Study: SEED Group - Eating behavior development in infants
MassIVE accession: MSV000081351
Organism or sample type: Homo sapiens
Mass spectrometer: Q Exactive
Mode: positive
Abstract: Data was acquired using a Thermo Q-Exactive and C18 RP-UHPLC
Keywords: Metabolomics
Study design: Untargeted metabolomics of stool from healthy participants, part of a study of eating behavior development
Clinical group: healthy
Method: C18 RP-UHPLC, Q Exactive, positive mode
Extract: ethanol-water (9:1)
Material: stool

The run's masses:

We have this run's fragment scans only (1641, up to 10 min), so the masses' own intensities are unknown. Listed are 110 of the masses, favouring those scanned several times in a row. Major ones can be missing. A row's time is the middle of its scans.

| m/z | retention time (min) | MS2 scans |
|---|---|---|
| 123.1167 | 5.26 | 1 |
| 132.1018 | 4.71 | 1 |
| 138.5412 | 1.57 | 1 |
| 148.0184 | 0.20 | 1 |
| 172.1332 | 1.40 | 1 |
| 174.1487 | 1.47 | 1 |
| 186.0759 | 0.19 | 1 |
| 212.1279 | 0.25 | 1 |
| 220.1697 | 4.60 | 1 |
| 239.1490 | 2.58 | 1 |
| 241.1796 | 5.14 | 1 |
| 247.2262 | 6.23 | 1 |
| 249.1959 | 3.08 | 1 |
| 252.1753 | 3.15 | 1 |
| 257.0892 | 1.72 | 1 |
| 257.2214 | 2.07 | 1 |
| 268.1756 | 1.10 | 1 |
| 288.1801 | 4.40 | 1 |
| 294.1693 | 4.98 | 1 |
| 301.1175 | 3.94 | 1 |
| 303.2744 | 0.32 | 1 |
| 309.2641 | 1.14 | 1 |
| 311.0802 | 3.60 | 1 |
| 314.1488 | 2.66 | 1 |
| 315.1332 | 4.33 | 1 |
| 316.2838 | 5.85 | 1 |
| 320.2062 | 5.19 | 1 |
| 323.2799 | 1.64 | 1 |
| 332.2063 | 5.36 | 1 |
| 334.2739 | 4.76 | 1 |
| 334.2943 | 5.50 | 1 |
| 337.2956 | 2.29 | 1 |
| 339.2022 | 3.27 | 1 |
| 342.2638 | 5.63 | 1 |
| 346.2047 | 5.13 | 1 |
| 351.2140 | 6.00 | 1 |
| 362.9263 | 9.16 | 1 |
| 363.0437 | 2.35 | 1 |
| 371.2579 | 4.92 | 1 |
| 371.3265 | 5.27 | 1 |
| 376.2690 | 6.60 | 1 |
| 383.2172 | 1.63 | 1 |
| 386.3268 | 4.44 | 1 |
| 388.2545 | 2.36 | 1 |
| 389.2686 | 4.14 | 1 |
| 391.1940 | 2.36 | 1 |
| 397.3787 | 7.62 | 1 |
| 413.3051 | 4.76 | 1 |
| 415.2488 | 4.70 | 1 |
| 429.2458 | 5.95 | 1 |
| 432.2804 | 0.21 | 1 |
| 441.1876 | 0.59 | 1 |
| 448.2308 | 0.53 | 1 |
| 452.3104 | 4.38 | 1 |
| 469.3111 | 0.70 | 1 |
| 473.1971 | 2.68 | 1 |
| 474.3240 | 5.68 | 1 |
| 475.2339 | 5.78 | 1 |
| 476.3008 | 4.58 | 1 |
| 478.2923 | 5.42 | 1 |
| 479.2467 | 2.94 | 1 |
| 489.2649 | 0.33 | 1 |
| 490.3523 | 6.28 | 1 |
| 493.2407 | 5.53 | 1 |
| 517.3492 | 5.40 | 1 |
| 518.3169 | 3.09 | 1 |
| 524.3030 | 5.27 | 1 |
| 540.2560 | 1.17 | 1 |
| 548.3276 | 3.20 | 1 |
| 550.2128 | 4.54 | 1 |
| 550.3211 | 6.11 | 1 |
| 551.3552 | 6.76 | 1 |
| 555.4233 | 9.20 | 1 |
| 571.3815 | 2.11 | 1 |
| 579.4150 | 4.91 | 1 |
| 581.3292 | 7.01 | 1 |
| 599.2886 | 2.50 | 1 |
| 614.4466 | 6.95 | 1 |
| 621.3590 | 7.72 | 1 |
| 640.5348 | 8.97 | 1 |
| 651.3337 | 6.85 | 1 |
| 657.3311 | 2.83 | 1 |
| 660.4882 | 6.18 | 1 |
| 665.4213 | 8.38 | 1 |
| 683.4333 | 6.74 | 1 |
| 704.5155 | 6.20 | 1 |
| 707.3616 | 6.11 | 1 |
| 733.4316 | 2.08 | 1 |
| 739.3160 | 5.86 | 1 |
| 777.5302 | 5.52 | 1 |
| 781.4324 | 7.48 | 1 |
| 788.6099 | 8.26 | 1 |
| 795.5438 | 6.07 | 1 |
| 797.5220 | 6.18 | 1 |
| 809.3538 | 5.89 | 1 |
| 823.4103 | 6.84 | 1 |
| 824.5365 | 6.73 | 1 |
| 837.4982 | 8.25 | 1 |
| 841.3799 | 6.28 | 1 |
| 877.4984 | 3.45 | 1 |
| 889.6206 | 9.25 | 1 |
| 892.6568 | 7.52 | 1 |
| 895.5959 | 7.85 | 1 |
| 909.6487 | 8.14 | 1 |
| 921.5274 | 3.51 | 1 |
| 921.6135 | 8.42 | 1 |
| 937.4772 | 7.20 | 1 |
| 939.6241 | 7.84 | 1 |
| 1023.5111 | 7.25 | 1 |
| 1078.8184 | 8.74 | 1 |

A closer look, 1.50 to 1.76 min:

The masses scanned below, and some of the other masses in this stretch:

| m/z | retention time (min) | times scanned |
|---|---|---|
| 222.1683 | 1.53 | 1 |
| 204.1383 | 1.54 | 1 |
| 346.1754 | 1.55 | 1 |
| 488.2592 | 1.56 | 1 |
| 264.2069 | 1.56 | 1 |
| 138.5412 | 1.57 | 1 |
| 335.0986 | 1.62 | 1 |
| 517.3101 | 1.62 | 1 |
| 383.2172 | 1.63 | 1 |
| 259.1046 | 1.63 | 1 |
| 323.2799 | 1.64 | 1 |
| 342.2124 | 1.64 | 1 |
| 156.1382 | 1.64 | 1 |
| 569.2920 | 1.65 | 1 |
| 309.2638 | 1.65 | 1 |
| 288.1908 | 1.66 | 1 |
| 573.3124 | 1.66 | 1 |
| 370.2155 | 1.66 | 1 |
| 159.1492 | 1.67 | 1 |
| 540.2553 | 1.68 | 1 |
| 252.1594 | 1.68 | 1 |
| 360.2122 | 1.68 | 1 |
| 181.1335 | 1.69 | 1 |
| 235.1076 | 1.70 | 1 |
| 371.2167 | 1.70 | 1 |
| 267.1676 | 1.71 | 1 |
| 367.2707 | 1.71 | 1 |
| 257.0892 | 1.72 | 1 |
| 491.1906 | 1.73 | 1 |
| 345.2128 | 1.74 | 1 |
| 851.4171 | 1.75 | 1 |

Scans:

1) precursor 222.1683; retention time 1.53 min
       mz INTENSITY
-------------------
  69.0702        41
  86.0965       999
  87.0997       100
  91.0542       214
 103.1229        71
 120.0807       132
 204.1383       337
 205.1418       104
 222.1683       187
Ion C13H21N2O+, likely [M+H]+ of C13H20N2O; structure open. Likely class: Benzene and substituted derivatives. The selected precursor is its M+1 isotope peak.

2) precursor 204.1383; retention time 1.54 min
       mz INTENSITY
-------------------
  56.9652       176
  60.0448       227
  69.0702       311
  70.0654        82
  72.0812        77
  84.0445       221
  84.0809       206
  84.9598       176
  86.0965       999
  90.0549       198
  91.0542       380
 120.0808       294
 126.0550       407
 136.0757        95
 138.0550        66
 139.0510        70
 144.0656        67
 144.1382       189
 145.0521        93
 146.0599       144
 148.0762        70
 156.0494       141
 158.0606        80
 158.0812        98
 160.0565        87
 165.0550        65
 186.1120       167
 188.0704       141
Ion C13H18NO+, likely [M+H]+ of C13H17NO; structure open.
Ranked candidates for C13H17NO [M+H]+:
2-phenyl-1-piperidin-1-ylethanone, O=C(Cc1ccccc1)N1CCCCC1, p=21%
none of these, p=79%
Fragment ions:
60.0448 = C2H6NO+
69.0702 = C5H9+
70.0654 = C4H8N+
72.0812 = C4H10N+
84.0445 = C4H6NO+
84.0809 = C5H10N+
86.0965 = C5H12N+
91.0542 = C7H7+
120.0808 = C8H10N+
136.0757 = C8H10NO+
146.0599 = C9H8NO+
148.0762 = C9H10NO+

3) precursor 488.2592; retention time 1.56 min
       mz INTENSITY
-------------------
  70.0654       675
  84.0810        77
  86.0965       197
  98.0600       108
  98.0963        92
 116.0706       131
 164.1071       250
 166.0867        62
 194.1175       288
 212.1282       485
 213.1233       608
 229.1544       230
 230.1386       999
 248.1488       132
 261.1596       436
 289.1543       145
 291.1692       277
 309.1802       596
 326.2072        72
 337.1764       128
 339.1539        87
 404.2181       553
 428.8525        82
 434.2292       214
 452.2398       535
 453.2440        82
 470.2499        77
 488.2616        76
Ion C22H38N3O9+, likely [M+H]+ of C22H37N3O9; structure open.
Ranked candidates for C22H37N3O9 [M+H]+:
CC(C)CC(NCC(=O)C(O)C(O)C(O)CO)C(=O)N1CCCC1C(=O)N1CCCC1C(=O)O (in silico), p=9%
CCC(C)C(NCC(=O)C(O)C(O)C(O)CO)C(=O)N1CCCC1C(=O)N1CCCC1C(=O)O (in silico), p=5%
none of these, p=86%
Fragment ions:
70.0654 = C4H8N+
84.0810 = C5H10N+
86.0965 = C5H12N+
98.0600 = C5H8NO+
98.0963 = C6H12N+
116.0706 = C5H10NO2+
164.1071 = C10H14NO+
166.0867 = C9H12NO2+
194.1175 = C11H16NO2+
212.1282 = C11H18NO3+
213.1233 = C10H17N2O3+
229.1544 = C11H21N2O3+
230.1386 = C11H20NO4+
248.1488 = C11H22NO5+
261.1596 = C15H21N2O2+
291.1692 = C16H23N2O3+
309.1802 = C16H25N2O4+
326.2072 = C16H28N3O4+
337.1764 = C17H25N2O5+
339.1539 = C16H23N2O6+
404.2181 = C21H30N3O5+
434.2292 = C22H32N3O6+
452.2398 = C22H34N3O7+
470.2499 = C22H36N3O8+
488.2616 = C22H38N3O9+ (precursor)

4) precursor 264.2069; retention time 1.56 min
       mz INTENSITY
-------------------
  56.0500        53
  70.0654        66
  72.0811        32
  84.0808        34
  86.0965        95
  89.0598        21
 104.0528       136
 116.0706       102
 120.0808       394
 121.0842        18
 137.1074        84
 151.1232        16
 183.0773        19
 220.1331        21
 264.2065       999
Tentative composition C15H26N3O+. This ion alone may not settle the call.
Fragment ions:
56.0500 = C3H6N+
70.0654 = C4H8N+
72.0811 = C4H10N+
84.0808 = C5H10N+
86.0965 = C5H12N+
120.0808 = C8H10N+
137.1074 = C8H13N2+
151.1232 = C9H15N2+
264.2065 = C15H26N3O+ (precursor)

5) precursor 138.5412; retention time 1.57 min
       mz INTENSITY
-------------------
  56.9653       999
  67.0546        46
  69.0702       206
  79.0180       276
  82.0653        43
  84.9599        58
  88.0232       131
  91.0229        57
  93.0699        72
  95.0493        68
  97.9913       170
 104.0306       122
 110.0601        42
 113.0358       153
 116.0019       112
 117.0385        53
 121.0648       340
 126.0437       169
Unassigned.

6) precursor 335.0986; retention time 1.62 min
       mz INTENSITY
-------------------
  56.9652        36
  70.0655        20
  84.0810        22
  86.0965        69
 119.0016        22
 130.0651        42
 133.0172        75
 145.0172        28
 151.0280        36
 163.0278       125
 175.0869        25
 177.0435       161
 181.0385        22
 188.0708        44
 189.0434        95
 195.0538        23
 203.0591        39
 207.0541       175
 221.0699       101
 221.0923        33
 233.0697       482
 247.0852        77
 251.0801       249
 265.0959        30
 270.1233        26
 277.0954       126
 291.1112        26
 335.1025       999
Likely metal adduct ion.

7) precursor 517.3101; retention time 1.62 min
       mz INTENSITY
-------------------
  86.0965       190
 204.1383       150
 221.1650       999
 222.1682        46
Small ions: 86.0965 C5H12N+. Commonly read as 86.0965 (leucine or isoleucine immonium), though other structures fit. Candidate ion formulas, none certain: C25H45N2O9+, score 0.16.

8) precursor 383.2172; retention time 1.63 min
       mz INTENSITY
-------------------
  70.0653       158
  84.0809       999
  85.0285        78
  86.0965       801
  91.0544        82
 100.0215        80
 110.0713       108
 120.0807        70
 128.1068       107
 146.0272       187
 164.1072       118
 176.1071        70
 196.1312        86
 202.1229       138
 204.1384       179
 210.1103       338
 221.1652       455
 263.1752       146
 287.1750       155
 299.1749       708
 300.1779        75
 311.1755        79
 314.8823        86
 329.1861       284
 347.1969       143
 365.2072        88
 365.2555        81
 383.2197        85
Precursor loses 2 H2O to 347.1969, 3 H2O to 329.1861, C6H10O5 to 221.1652. Candidate ion formulas, none certain: C19H31N2O6+, score 0.90. Top candidate: [M+H]+ of C19H30N2O6. Under C19H31N2O6+: assigned product ions: 365.2072 C19H29N2O5+, 347.1969 C19H27N2O4+, 329.1861 C19H25N2O3+, 311.1755 C19H23N2O2+, 299.1749 C18H23N2O2+, 287.1750 C17H23N2O2+, 263.1752 C15H23N2O2+, 221.1652 C13H21N2O+, 204.1384 C13H18NO+, 202.1229 C13H16NO+, 176.1071 C11H14NO+, 164.1072 C10H14NO+, 128.1068 C7H14NO+, 120.0807 C8H10N+, 91.0544 C7H7+, 86.0965 C5H12N+, 85.0285 C4H5O2+, 84.0809 C5H10N+, 70.0653 C4H8N+.

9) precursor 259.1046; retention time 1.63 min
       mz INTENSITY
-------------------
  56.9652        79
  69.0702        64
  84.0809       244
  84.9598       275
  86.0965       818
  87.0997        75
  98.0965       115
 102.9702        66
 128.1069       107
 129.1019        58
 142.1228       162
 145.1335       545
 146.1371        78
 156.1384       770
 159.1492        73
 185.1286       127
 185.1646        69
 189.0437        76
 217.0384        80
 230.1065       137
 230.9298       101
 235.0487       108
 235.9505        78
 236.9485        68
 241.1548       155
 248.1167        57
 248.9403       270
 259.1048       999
Small ions: 145.1335 C7H17N2O+, 128.1069 C7H14NO+, 98.0965 C6H12N+, 86.0965 C5H12N+, 84.0809 C5H10N+, 69.0702 C5H9+. Commonly read as 86.0965 (leucine or isoleucine immonium), 84.0809 (lysine or pipecolate immonium), though other structures fit.

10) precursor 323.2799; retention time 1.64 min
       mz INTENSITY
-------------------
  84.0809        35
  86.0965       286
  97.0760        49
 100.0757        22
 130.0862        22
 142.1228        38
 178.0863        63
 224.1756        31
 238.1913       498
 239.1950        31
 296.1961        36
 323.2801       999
Small ions: 142.1228 C8H16NO+, 97.0760 C5H9N2+, 86.0965 C5H12N+, 84.0809 C5H10N+. Commonly read as 86.0965 (leucine or isoleucine immonium), though other structures fit. Candidate ion formulas, none certain: C18H35N4O+, score 0.18.

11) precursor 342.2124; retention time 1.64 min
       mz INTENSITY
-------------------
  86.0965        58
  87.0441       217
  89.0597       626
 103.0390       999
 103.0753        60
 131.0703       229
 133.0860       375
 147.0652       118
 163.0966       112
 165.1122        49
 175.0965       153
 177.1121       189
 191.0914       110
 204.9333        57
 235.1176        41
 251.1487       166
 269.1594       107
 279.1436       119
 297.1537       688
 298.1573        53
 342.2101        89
[M+NH4]+ of C14H28O8; a weak lead is CCOC(=O)COCCOCCOCCOCCOCCO or something close to it.
Ranked candidates for C14H28O8 [M+NH4]+:
CCOC(=O)COCCOCCOCCOCCOCCO, p=42%
none of these, p=58%
Fragment ions:
87.0441 = C4H7O2+
89.0597 = C4H9O2+
103.0390 = C4H7O3+
103.0753 = C5H11O2+
131.0703 = C6H11O3+
147.0652 = C6H11O4+
163.0966 = C7H15O4+
165.1122 = C7H17O4+
175.0965 = C8H15O4+
177.1121 = C8H17O4+
251.1487 = C11H23O6+
269.1594 = C11H25O7+
279.1436 = C12H23O7+
297.1537 = C12H25O8+
342.2101 = C14H32NO8+ (precursor)

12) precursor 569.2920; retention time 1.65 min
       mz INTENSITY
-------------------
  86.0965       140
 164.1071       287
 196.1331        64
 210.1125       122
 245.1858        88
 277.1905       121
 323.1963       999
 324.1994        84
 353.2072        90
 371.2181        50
Small ions: 164.1071 C10H14NO+, 86.0965 C5H12N+.

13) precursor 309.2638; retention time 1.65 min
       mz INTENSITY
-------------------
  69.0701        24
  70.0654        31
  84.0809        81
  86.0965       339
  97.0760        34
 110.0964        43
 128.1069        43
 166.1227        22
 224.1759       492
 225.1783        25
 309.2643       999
Small ions: 128.1069 C7H14NO+, 110.0964 C7H12N+, 97.0760 C5H9N2+, 86.0965 C5H12N+, 84.0809 C5H10N+, 70.0654 C4H8N+. Commonly read as 86.0965 (leucine or isoleucine immonium), 84.0809 (lysine or pipecolate immonium), though other structures fit. Candidate ion formulas, none certain: C17H33N4O+, score 0.12.

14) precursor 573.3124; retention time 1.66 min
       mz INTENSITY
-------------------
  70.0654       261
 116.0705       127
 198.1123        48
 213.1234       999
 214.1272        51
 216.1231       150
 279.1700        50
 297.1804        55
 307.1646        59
Ion C26H45N4O10+, likely [M+H]+ of C26H44N4O10; structure open.
Fragment ions:
70.0654 = C4H8N+
116.0705 = C5H10NO2+
198.1123 = C10H16NO3+
213.1234 = C10H17N2O3+
216.1231 = C10H18NO4+
279.1700 = C15H23N2O3+
297.1804 = C15H25N2O4+
307.1646 = C16H23N2O4+

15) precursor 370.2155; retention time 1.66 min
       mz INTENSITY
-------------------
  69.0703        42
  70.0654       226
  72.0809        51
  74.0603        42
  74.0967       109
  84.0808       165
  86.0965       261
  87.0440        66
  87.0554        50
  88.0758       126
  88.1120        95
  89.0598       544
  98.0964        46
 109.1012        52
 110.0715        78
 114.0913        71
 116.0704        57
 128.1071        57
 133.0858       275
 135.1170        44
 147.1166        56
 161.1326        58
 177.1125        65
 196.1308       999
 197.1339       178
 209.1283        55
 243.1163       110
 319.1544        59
Small ions: 161.1326 C12H17+, 147.1166 C11H15+, 128.1071 C7H14NO+, 116.0704 C5H10NO2+, 114.0913 C6H12NO+, 109.1012 C8H13+, 89.0598 C4H9O2+, 88.1120 C5H14N+, 88.0758 C4H10NO+, 87.0554 C3H7N2O+, 87.0440 C4H7O2+, 86.0965 C5H12N+, 84.0808 C5H10N+, 74.0967 C4H12N+, 72.0809 C4H10N+, 70.0654 C4H8N+. Commonly read as 89.0598 (polyethylene glycol unit), 86.0965 (leucine or isoleucine immonium), 84.0808 (lysine or pipecolate immonium), though other structures fit.

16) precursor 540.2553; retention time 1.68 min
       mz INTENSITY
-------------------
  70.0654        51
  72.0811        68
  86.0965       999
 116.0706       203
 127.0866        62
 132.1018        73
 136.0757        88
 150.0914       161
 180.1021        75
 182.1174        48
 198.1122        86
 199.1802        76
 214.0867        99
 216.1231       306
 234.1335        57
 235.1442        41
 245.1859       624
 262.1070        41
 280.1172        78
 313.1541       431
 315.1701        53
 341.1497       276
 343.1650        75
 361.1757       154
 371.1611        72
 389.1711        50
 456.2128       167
Ion C25H38N3O10+, likely [M+H]+ of C25H37N3O10; structure open. Likely class: Carboxylic acids and derivatives.
Ranked candidates for C25H37N3O10 [M+H]+:
CC(C)C(NCC(=O)C(O)C(O)C(O)CO)C(=O)NC(Cc1ccc(O)cc1)C(=O)N1CCCC1C(=O)O (in silico), p=11%
CC(C)C(NC(=O)C(Cc1ccc(O)cc1)NCC(=O)C(O)C(O)C(O)CO)C(=O)N1CCCC1C(=O)O (in silico), p=6%
none of these, p=83%
Fragment ions:
70.0654 = C4H8N+
72.0811 = C4H10N+
86.0965 = C5H12N+
116.0706 = C5H10NO2+
127.0866 = C6H11N2O+
132.1018 = C6H14NO2+
136.0757 = C8H10NO+
150.0914 = C9H12NO+
180.1021 = C10H14NO2+
182.1174 = C10H16NO2+
198.1122 = C10H16NO3+
199.1802 = C11H23N2O+
214.0867 = C13H12NO2+
216.1231 = C10H18NO4+
234.1335 = C10H20NO5+
235.1442 = C13H19N2O2+
245.1859 = C12H25N2O3+
262.1070 = C14H16NO4+
280.1172 = C14H18NO5+
313.1541 = C18H21N2O3+
315.1701 = C18H23N2O3+
343.1650 = C19H23N2O4+
361.1757 = C19H25N2O5+
389.1711 = C20H25N2O6+
456.2128 = C24H30N3O6+

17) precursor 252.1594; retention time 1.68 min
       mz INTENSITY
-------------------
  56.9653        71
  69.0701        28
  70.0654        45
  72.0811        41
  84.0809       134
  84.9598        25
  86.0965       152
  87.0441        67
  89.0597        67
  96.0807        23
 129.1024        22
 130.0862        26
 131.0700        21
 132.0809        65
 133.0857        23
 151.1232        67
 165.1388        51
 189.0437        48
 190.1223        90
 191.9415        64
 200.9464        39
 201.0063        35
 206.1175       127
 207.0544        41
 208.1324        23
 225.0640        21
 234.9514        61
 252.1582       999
Tentative composition C14H22NO3+.
Fragment ions:
69.0701 = C5H9+
70.0654 = C4H8N+
72.0811 = C4H10N+
84.0809 = C5H10N+
86.0965 = C5H12N+
87.0441 = C4H7O2+
96.0807 = C6H10N+
130.0862 = C6H12NO2+
131.0700 = C6H11O3+
132.0809 = C9H10N+
190.1223 = C12H16NO+
206.1175 = C12H16NO2+
208.1324 = C12H18NO2+
252.1582 = C14H22NO3+ (precursor)

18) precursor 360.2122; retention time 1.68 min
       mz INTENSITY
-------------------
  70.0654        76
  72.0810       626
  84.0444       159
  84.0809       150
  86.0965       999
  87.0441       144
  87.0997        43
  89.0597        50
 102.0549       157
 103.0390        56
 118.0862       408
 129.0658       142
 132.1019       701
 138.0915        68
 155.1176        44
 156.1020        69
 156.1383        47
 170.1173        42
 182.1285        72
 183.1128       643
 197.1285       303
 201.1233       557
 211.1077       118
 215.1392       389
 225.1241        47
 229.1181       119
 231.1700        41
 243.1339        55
[M+H]+ of C16H29N3O6; a weak lead is Glu-Val-Leu, CC(C)CC(NC(=O)C(NC(=O)C(N)CCC(=O)O)C(C)C)C(=O)O or something close to it.
Ranked candidates for C16H29N3O6 [M+H]+:
Glu-Val-Leu, CC(C)CC(NC(=O)C(NC(=O)C(N)CCC(=O)O)C(C)C)C(=O)O, p=36%
Glu-Val-Ile, CCC(C)C(NC(=O)C(NC(=O)C(N)CCC(=O)O)C(C)C)C(=O)O, p=5%
none of these, p=59%
Fragment ions:
70.0654 = C4H8N+
72.0810 = C4H10N+
84.0444 = C4H6NO+
84.0809 = C5H10N+
86.0965 = C5H12N+
87.0441 = C4H7O2+
89.0597 = C4H9O2+
102.0549 = C4H8NO2+
103.0390 = C4H7O3+
118.0862 = C5H12NO2+
129.0658 = C5H9N2O2+
132.1019 = C6H14NO2+
138.0915 = C8H12NO+
155.1176 = C8H15N2O+
156.1020 = C8H14NO2+
156.1383 = C9H18NO+
170.1173 = C9H16NO2+
182.1285 = C9H16N3O+
183.1128 = C9H15N2O2+
197.1285 = C10H17N2O2+
201.1233 = C9H17N2O3+
211.1077 = C10H15N2O3+
215.1392 = C10H19N2O3+
225.1241 = C11H17N2O3+
229.1181 = C10H17N2O4+
231.1700 = C11H23N2O3+
243.1339 = C11H19N2O4+

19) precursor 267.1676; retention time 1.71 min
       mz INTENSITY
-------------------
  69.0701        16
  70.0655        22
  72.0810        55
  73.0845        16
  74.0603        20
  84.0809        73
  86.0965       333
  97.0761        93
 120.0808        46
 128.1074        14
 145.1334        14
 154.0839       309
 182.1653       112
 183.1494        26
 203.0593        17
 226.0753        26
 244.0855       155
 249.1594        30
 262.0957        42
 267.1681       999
Ion C12H24N2NaO3+, likely [M+Na]+ of C12H24N2O3; structure open. Likely class: Carboxylic acids and derivatives. A better scan would help confirm this.
Ranked candidates for C12H24N2O3 [M+Na]+:
Isoleucylisoleucine, CCC(C)C(N)C(=O)NC(C(=O)O)C(C)CC, p=5%
H-Ile-Leu-OH, CCC(C)C(N)C(=O)NC(CC(C)C)C(=O)O, p=4%
Leucylleucine, CC(C)CC(N)C(=O)NC(CC(C)C)C(=O)O, p=3%
none of these, p=88%
Fragment ions:
69.0701 = C5H9+
70.0655 = C4H8N+
72.0810 = C4H10N+
74.0603 = C3H8NO+
84.0809 = C5H10N+
86.0965 = C5H12N+
97.0761 = C5H9N2+
120.0808 = C8H10N+
128.1074 = C7H14NO+
145.1334 = C7H17N2O+
154.0839 = C6H13NNaO2+
183.1494 = C10H19N2O+
267.1681 = C12H24N2NaO3+ (precursor)

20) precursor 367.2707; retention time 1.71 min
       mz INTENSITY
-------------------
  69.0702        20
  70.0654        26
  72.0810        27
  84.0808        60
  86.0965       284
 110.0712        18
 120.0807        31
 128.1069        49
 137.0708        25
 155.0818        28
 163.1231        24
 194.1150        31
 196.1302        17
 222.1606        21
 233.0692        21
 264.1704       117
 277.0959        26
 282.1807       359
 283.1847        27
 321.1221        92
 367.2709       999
Tentative composition C19H35N4O3+.
Fragment ions:
69.0702 = C5H9+
70.0654 = C4H8N+
72.0810 = C4H10N+
84.0808 = C5H10N+
86.0965 = C5H12N+
110.0712 = C5H8N3+
120.0807 = C8H10N+
128.1069 = C7H14NO+
137.0708 = C7H9N2O+
155.0818 = C7H11N2O2+
163.1231 = C10H15N2+
222.1606 = C12H20N3O+
264.1704 = C14H22N3O2+
282.1807 = C14H24N3O3+
367.2709 = C19H35N4O3+ (precursor)

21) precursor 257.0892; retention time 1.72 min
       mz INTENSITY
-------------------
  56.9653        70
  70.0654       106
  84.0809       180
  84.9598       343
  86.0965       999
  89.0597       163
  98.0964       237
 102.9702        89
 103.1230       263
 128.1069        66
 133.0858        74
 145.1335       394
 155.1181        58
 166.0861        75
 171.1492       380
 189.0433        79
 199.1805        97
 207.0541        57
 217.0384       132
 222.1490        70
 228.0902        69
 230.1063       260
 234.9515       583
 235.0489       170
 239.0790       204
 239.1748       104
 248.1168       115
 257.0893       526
Composition C12H14N2NaO3+; not identified further. This ion alone may not settle the call. Much of the strong signal is not assigned to this ion.

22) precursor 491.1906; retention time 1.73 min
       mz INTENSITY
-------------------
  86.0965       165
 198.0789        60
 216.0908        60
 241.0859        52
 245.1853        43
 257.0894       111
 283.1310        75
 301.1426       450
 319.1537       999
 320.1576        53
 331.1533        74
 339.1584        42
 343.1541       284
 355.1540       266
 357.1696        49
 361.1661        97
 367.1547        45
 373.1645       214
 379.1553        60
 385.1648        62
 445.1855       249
Precursor loses CH2O2 to 445.1855. Small ions: 86.0965 C5H12N+. Commonly read as 86.0965 (leucine or isoleucine immonium), though other structures fit.

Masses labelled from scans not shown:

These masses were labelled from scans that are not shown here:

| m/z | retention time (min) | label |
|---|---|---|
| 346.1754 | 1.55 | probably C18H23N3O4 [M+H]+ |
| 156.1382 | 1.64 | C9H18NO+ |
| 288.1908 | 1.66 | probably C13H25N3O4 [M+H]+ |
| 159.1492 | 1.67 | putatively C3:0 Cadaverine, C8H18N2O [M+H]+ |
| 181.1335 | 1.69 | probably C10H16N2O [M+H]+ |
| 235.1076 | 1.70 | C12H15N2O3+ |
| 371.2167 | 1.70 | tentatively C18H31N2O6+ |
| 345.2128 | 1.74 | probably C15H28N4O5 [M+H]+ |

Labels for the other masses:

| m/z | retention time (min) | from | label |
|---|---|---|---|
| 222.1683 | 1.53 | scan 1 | perhaps an isotope peak of C13H21N2O+ |
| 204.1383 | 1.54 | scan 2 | probably C13H17NO [M+H]+ |
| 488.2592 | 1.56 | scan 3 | probably C22H37N3O9 [M+H]+ |
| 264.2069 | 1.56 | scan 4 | tentatively C15H26N3O+ |
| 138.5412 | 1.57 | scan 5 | no label |
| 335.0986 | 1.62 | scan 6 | probably a metal adduct ion |
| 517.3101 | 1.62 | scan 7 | no label |
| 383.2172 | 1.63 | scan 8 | no label |
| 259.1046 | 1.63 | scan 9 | no label |
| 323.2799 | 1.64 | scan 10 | no label |
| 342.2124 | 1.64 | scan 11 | tentatively CCOC(=O)COCCOCCOCCOCCOCCO or an isomer, C14H28O8 [M+NH4]+, usually a lab contaminant |
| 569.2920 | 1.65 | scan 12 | no label |
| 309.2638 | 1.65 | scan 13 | no label |
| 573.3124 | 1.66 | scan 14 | probably C26H44N4O10 [M+H]+ |
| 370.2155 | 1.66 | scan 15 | no label |
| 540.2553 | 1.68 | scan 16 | probably C25H37N3O10 [M+H]+ |
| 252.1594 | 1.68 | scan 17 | tentatively C14H22NO3+ |
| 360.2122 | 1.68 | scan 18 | tentatively Glu-Val-Leu or an isomer, C16H29N3O6 [M+H]+ |
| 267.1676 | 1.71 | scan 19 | probably C12H24N2O3 [M+Na]+ |
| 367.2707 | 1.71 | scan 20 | tentatively C19H35N4O3+ |
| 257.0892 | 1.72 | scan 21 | probably C12H14N2NaO3+ (the spectrum may be mixed) |
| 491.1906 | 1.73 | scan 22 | no label |
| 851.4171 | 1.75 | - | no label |